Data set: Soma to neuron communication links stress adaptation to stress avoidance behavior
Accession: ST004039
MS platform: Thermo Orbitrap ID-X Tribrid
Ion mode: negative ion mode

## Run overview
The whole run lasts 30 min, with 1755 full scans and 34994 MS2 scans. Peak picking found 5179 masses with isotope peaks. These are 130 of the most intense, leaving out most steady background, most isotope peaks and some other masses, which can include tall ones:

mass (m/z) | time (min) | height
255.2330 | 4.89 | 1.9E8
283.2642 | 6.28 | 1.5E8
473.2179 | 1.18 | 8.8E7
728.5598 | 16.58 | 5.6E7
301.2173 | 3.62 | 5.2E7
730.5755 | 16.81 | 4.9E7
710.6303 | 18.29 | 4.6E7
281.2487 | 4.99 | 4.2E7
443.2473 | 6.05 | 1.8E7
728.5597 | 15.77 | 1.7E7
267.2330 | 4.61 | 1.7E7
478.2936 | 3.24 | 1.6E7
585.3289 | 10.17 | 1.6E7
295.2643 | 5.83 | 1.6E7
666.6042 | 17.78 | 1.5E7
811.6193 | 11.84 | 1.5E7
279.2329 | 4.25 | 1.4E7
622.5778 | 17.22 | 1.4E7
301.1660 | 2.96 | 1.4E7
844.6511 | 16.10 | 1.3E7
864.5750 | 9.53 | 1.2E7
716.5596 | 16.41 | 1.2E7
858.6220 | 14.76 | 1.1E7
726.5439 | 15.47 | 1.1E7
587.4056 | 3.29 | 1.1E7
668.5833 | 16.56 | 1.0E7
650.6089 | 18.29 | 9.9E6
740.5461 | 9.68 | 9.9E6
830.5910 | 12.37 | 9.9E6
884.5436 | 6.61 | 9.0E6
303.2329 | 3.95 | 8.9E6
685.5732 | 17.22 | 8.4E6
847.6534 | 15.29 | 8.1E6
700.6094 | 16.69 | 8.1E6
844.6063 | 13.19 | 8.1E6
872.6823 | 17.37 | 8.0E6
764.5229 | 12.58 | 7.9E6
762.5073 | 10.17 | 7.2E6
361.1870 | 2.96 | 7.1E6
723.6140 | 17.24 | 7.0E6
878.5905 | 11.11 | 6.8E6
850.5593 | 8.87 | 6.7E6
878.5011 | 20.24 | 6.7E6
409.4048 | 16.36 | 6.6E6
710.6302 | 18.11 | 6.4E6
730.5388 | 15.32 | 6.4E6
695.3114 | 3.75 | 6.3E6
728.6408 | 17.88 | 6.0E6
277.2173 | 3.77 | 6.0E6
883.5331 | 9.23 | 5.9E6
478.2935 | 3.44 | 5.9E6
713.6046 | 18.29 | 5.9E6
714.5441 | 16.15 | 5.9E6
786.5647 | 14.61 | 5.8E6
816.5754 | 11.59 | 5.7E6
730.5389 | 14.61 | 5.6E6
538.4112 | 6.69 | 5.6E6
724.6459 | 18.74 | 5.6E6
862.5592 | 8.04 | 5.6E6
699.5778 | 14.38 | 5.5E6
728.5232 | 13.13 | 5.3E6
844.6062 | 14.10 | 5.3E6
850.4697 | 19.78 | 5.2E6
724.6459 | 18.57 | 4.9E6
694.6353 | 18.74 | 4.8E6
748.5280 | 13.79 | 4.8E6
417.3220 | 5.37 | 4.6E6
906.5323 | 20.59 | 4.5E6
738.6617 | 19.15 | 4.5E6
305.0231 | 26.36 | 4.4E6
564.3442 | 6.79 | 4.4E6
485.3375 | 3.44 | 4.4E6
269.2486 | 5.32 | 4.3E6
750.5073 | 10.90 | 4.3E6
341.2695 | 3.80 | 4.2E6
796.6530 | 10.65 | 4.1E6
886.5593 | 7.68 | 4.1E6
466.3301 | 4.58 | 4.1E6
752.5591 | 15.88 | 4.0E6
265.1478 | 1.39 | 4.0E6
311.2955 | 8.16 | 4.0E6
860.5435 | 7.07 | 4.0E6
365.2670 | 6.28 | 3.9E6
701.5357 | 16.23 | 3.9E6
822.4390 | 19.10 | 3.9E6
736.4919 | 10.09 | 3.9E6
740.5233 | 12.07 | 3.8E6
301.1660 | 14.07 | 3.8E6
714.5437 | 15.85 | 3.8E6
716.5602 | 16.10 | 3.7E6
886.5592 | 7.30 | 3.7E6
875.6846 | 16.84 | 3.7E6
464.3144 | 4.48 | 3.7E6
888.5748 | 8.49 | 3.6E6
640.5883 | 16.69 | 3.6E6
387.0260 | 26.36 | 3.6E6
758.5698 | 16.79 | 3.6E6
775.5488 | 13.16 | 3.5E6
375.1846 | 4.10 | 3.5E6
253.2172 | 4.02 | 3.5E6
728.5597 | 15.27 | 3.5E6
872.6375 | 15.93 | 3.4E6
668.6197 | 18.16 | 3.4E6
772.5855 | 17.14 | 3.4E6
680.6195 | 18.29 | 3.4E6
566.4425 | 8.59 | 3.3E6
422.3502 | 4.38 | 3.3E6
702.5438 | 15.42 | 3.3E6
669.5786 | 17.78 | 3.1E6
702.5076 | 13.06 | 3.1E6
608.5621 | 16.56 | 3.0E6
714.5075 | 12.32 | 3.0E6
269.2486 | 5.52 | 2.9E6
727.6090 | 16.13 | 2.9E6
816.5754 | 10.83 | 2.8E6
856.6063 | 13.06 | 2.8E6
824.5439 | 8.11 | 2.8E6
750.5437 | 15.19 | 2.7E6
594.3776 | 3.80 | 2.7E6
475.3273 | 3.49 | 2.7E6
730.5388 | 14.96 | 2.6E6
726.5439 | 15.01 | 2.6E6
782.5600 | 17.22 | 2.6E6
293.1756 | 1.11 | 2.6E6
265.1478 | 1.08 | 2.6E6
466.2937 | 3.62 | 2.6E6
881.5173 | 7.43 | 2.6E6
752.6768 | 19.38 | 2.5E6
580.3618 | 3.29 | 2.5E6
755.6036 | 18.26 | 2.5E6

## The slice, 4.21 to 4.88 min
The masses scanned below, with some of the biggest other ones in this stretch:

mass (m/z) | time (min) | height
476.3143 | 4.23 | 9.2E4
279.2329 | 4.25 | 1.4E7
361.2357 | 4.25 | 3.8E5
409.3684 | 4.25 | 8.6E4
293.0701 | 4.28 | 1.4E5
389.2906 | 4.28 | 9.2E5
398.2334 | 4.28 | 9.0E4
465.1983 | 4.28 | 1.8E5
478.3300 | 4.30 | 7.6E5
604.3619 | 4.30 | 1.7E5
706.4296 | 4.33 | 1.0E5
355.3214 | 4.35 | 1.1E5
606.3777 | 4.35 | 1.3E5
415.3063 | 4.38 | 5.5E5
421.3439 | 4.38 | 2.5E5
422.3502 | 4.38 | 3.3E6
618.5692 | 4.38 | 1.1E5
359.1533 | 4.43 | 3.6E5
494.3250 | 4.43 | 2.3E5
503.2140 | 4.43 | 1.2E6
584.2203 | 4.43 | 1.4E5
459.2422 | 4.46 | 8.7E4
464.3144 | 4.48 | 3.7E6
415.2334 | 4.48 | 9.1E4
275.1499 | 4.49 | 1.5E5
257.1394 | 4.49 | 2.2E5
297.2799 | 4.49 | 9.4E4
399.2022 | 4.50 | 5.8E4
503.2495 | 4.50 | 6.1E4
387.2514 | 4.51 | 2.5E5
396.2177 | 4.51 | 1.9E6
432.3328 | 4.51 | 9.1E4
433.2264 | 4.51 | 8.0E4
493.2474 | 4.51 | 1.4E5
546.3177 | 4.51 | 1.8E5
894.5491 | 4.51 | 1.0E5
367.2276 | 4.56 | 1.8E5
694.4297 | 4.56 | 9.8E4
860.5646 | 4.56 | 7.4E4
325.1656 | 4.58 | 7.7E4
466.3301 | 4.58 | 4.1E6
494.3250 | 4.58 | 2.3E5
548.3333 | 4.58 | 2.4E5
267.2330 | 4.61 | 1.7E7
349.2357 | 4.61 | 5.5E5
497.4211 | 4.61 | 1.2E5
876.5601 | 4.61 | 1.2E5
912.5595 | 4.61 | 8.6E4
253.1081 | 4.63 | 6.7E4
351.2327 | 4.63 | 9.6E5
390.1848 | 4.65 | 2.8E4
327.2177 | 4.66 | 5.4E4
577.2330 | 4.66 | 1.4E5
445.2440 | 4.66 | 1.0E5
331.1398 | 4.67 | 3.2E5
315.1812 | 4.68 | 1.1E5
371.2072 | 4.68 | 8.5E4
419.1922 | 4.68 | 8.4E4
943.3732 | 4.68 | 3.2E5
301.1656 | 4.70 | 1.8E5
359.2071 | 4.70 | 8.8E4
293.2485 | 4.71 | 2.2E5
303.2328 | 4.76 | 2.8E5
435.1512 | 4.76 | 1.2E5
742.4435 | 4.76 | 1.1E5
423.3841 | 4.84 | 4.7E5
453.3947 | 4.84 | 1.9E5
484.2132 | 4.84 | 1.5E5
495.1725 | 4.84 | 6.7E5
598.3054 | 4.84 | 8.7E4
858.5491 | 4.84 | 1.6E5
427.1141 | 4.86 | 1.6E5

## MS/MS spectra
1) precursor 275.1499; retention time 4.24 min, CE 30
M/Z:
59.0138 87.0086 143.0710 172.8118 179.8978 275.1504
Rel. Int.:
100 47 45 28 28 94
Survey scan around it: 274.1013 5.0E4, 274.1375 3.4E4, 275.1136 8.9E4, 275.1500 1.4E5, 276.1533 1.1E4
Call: Tentative composition C13H23O6-.
Peak assignments: 59.0138 C2H3O2-; 87.0086 C3H3O3-; 143.0710 C7H11O3-; 275.1504 precursor

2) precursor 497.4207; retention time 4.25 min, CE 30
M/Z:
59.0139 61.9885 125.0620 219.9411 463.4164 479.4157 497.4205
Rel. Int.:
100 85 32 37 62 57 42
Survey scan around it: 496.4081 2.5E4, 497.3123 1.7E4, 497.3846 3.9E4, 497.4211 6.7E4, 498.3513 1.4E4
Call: Ion formula C30H57O5-; adduct and structure open. A better scan would help confirm this. The spectrum may be mixed.

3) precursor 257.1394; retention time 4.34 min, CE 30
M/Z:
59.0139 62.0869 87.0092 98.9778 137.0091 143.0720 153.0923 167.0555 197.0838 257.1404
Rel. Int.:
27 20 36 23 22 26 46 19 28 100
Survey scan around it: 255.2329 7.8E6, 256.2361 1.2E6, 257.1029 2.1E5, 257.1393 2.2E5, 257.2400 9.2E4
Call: Ion formula C13H21O5-; adduct and structure open. A better scan would help confirm this. The spectrum may be mixed.
Peak assignments: 59.0139 C2H3O2-; 87.0092 C3H3O3-; 143.0720 C7H11O3-; 153.0923 C9H13O2-; 257.1404 precursor

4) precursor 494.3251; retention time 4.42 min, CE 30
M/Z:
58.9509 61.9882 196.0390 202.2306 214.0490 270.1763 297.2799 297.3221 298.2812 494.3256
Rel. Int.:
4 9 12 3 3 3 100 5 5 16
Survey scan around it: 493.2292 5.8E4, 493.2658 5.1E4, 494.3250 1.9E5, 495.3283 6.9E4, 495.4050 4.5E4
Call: Fragments are those of a lysophosphatidylethanolamine. Mass fits LPE 19:0, C24H50NO7P, as [M-H]-. The spectrum gives chain length, not branching or attachment site.
Peak assignments: 196.0390 C5H11NO5P-; 297.2799 C19H37O2-; 494.3256 precursor

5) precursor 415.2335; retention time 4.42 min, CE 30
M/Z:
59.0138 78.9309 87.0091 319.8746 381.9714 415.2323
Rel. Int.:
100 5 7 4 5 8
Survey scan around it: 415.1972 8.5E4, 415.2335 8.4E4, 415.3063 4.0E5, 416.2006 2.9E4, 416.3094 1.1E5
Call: Ion formula C21H35O8-; adduct and structure open.
Peak assignments: 59.0138 C2H3O2-; 87.0091 C3H3O3-; 415.2323 precursor

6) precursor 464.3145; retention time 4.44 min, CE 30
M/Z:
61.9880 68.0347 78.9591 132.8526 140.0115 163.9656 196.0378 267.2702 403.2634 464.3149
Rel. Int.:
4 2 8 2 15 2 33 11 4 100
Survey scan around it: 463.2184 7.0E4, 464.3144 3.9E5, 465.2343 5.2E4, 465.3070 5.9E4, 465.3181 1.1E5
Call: Ion formula C23H47NO6P-; adduct and structure open. Class: Glycerophospholipids.
Peak assignments: 78.9591 O3P-; 140.0115 C2H7NO4P-; 196.0378 C5H11NO5P-; 267.2702 C18H35O-; 464.3149 precursor

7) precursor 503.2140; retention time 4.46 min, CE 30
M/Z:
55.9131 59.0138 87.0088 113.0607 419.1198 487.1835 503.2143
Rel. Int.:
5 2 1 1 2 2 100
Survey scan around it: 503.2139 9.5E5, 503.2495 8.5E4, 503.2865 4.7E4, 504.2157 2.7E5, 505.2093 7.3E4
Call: Not annotated.

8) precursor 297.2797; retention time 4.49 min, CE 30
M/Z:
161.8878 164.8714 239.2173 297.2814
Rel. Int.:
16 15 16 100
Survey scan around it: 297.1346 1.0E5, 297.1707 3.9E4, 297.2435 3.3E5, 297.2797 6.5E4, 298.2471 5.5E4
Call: Tentative composition C19H37O2-. The spectrum may be mixed.

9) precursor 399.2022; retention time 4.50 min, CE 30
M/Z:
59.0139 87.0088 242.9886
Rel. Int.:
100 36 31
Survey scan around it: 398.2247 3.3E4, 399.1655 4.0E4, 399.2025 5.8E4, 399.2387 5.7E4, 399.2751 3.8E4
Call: Ion formula C20H31O8-; adduct and structure open.
Peak assignments: 59.0139 C2H3O2-; 87.0088 C3H3O3-

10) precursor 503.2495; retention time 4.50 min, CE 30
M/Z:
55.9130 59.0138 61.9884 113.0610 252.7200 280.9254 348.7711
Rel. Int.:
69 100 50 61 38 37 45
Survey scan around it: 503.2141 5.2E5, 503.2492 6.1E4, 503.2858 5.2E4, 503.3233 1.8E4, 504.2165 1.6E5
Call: Tentative composition C24H39O11-. Another ion of the same compound would help confirm this. The spectrum may be mixed.

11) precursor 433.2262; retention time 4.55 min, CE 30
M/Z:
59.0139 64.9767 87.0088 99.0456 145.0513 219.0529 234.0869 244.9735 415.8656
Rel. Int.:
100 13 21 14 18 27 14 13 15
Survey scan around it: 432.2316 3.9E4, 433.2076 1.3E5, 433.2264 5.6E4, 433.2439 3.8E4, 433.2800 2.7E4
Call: Not annotated. The spectrum may be mixed.

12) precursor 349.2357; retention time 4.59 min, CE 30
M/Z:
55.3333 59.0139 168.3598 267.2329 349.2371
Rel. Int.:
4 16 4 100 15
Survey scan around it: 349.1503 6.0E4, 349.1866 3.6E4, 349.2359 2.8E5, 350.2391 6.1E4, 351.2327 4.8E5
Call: Ion formula C19H34NaO4-; adduct and structure open. Another ion of the same compound would help confirm this.
Peak assignments: 59.0139 C2H3O2-; 267.2329 C17H31O2- (C2H3NaO2 lost); 349.2371 precursor

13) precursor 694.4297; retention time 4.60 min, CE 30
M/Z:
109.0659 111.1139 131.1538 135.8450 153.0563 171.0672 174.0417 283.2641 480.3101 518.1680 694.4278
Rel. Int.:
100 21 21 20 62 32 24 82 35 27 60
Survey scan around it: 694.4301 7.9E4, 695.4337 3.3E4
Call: Not annotated.

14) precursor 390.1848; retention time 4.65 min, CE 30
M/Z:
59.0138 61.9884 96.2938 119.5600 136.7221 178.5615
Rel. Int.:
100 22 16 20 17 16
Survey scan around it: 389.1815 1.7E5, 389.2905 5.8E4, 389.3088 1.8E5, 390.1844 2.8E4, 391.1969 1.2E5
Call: Ion formula C18H29O9-; adduct and structure open. What was isolated is the M+1 isotope of that ion. The spectrum may be mixed.

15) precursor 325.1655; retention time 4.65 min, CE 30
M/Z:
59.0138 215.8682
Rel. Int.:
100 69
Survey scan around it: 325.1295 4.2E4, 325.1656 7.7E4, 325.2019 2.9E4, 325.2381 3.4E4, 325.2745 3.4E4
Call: Ion formula C17H25O6-; adduct and structure open. Another ion of the same compound would help confirm this.
Peak assignments: 59.0138 C2H3O2-

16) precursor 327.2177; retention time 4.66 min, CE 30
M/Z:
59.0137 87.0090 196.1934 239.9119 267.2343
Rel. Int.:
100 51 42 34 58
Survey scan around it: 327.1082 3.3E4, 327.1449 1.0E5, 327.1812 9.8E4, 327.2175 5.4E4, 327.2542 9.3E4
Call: Tentative composition C18H31O5-. The spectrum may be mixed.
Peak assignments: 59.0137 C2H3O2-; 87.0090 C3H3O3-

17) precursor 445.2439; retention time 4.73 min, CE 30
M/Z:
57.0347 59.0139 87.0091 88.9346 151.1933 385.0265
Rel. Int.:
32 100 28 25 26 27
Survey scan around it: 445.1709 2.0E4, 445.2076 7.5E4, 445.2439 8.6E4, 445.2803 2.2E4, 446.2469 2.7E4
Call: Tentative composition C22H37O9-. The spectrum may be mixed.
Peak assignments: 57.0347 C3H5O-; 59.0139 C2H3O2-; 87.0091 C3H3O3-

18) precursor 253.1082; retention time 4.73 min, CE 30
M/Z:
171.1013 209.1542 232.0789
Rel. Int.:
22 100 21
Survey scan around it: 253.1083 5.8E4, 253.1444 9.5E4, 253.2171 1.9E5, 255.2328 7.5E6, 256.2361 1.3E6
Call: Tentative composition C13H17O5-. Another ion of the same compound would help confirm this. The spectrum may be mixed.

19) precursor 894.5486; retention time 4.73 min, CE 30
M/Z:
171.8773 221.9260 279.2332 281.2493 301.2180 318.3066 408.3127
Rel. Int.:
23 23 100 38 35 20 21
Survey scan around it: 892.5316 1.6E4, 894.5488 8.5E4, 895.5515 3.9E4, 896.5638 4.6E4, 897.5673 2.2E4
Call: [M+CH3COO]- of C46H78NO10P; a weak lead is CCCCCC=CCC=CCC=CC=CC(O)CCCC(=O)OC(COC(=O)CCCCCCCCc1oc(CCC)c(C)c1C)COP(=O)([O-])OCC[N+](C)(C)C or something close to it. Class: Glycerophospholipids. A better scan would help confirm this.
Peak assignments: 279.2332 C18H31O2-; 281.2493 C18H33O2-; 301.2180 C20H29O2-; 408.3127 C24H42NO4-

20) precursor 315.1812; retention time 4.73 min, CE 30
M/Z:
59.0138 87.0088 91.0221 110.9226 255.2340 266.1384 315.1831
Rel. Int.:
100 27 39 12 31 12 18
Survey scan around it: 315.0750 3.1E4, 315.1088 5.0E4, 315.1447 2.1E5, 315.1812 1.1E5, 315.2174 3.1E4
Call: Tentative composition C16H27O6-. Another ion of the same compound would help confirm this. The spectrum may be mixed.
Peak assignments: 59.0138 C2H3O2-; 87.0088 C3H3O3-; 315.1831 precursor

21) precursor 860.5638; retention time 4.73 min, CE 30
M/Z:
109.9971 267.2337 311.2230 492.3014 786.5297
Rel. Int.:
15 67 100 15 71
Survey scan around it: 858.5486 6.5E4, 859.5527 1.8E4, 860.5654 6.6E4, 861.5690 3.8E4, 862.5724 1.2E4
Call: Tentative composition C45H83NO12P-.
Peak assignments: 267.2337 C17H31O2-; 311.2230 C18H31O4-; 492.3014 C28H45O5P-•; 786.5297 C42H77NO10P- (C3H6O2 lost)

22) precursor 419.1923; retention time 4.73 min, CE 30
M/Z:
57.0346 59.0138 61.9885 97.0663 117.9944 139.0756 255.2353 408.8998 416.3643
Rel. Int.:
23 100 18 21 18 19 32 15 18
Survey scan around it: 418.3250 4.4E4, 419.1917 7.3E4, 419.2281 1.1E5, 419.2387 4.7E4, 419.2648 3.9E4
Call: Ion formula C19H31O10-; adduct and structure open. A better scan would help confirm this. The spectrum may be mixed.
Peak assignments: 57.0346 C3H5O-; 59.0138 C2H3O2-; 97.0663 C6H9O-; 139.0756 C8H11O2-

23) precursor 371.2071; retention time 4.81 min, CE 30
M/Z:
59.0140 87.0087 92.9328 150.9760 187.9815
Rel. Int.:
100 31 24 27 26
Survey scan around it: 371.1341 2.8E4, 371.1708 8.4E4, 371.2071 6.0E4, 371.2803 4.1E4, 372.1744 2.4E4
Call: Ion formula C19H31O7-; adduct and structure open.
Peak assignments: 59.0140 C2H3O2-; 87.0087 C3H3O3-

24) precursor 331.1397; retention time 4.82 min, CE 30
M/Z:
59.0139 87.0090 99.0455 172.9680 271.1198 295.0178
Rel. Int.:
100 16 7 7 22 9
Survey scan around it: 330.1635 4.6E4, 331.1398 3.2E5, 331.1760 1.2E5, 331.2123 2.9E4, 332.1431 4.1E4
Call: Ion formula C15H23O8-; adduct and structure open.
Peak assignments: 59.0139 C2H3O2-; 87.0090 C3H3O3-; 99.0455 C5H7O2-

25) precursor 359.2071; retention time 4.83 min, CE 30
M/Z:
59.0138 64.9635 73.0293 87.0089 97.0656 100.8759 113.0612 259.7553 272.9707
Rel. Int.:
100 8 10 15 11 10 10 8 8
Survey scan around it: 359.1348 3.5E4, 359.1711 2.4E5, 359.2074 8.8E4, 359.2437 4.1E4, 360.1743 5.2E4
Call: Ion formula C18H31O7-; adduct and structure open.
Peak assignments: 59.0138 C2H3O2-; 73.0293 C3H5O2-; 87.0089 C3H3O3-; 97.0656 C6H9O-; 113.0612 C6H9O2-

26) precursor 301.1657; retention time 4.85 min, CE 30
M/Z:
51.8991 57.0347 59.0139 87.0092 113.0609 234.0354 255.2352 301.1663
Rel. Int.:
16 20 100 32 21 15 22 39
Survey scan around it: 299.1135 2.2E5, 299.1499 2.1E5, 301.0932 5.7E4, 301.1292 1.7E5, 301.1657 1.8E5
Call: Ion formula C15H25O6-; adduct and structure open.
Peak assignments: 57.0347 C3H5O-; 59.0139 C2H3O2-; 87.0092 C3H3O3-; 113.0609 C6H9O2-; 301.1663 precursor

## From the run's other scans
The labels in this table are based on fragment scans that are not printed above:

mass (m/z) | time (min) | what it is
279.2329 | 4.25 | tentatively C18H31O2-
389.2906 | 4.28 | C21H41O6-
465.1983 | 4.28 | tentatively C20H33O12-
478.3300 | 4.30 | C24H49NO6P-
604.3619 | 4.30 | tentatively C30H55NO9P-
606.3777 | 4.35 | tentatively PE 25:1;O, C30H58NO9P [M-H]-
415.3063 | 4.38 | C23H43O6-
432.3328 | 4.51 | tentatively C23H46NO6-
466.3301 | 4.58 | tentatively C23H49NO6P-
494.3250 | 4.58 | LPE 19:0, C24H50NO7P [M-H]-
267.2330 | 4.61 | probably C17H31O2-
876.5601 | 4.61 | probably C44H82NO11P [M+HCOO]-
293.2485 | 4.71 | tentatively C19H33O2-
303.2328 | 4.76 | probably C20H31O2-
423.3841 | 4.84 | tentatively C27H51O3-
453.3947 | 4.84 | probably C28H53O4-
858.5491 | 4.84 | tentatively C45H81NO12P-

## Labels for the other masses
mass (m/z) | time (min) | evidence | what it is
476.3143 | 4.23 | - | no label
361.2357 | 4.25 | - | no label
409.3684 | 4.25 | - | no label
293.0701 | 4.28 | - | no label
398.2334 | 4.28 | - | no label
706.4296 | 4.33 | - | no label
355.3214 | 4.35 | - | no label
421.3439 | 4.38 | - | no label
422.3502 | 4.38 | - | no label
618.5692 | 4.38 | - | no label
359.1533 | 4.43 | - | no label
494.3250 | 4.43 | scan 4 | LPE 19:0, C24H50NO7P [M-H]-
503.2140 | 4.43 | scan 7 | no label
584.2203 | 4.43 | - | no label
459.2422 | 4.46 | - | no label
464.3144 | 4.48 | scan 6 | C23H47NO6P-
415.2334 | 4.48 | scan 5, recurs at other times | C21H35O8- (perhaps background, or a peak's tail)
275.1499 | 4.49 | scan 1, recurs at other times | tentatively C13H23O6- (perhaps background, or a peak's tail)
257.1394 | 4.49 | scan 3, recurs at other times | probably C13H21O5- (the spectrum may be mixed) (perhaps background, or a peak's tail)
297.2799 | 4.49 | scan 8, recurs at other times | tentatively C19H37O2- (the spectrum may be mixed) (perhaps background, or a peak's tail)
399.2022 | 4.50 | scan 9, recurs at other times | C20H31O8- (perhaps background, or a peak's tail)
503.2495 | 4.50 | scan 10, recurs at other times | tentatively C24H39O11- (the spectrum may be mixed) (perhaps background, or a peak's tail)
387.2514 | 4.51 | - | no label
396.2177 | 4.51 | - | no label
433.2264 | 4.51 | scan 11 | no label
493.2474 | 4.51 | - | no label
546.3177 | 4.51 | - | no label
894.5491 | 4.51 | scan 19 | tentatively CCCCCC=CCC=CCC=CC=CC(O)CCCC(=O)OC(COC(=O)CCCCCCCCc1oc(CCC)c(C)c1C)COP(=O)([O-])OCC[N+](C)(C)C or an isomer, C46H78NO10P [M+CH3COO]-
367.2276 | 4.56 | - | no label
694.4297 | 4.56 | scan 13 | no label
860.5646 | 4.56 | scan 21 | tentatively C45H83NO12P-
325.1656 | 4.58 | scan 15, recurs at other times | probably C17H25O6- (perhaps background, or a peak's tail)
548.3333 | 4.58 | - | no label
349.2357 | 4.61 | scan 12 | probably C19H34NaO4-
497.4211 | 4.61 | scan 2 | probably C30H57O5- (the spectrum may be mixed)
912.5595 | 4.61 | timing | probably [M-H+CH3COONa]- of the molecule that gives 876.5601 (C44H82NO11P)
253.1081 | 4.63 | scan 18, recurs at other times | tentatively C13H17O5- (the spectrum may be mixed) (perhaps background, or a peak's tail)
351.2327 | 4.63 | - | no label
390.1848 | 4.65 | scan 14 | perhaps an isotope peak of C18H29O9-
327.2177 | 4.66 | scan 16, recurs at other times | tentatively C18H31O5- (the spectrum may be mixed) (perhaps background, or a peak's tail)
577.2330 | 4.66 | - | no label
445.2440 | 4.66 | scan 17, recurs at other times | tentatively C22H37O9- (the spectrum may be mixed) (perhaps background, or a peak's tail)
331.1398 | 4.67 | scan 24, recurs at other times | C15H23O8- (perhaps background, or a peak's tail)
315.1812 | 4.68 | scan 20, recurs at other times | tentatively C16H27O6- (the spectrum may be mixed) (perhaps background, or a peak's tail)
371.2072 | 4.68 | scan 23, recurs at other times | C19H31O7- (perhaps background, or a peak's tail)
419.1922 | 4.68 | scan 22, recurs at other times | probably C19H31O10- (the spectrum may be mixed) (perhaps background, or a peak's tail)
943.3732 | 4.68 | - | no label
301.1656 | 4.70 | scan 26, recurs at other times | C15H25O6- (perhaps background, or a peak's tail)
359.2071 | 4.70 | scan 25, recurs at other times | C18H31O7- (perhaps background, or a peak's tail)
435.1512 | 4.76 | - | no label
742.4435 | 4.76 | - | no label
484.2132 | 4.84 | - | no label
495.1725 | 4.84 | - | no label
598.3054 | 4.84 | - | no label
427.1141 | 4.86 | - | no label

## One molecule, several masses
- At 4.61 min, 2 masses probably come from one molecule, C44H82NO11P: 876.5601 [M+HCOO]- and 912.5595 [M-H+CH3COONa]-.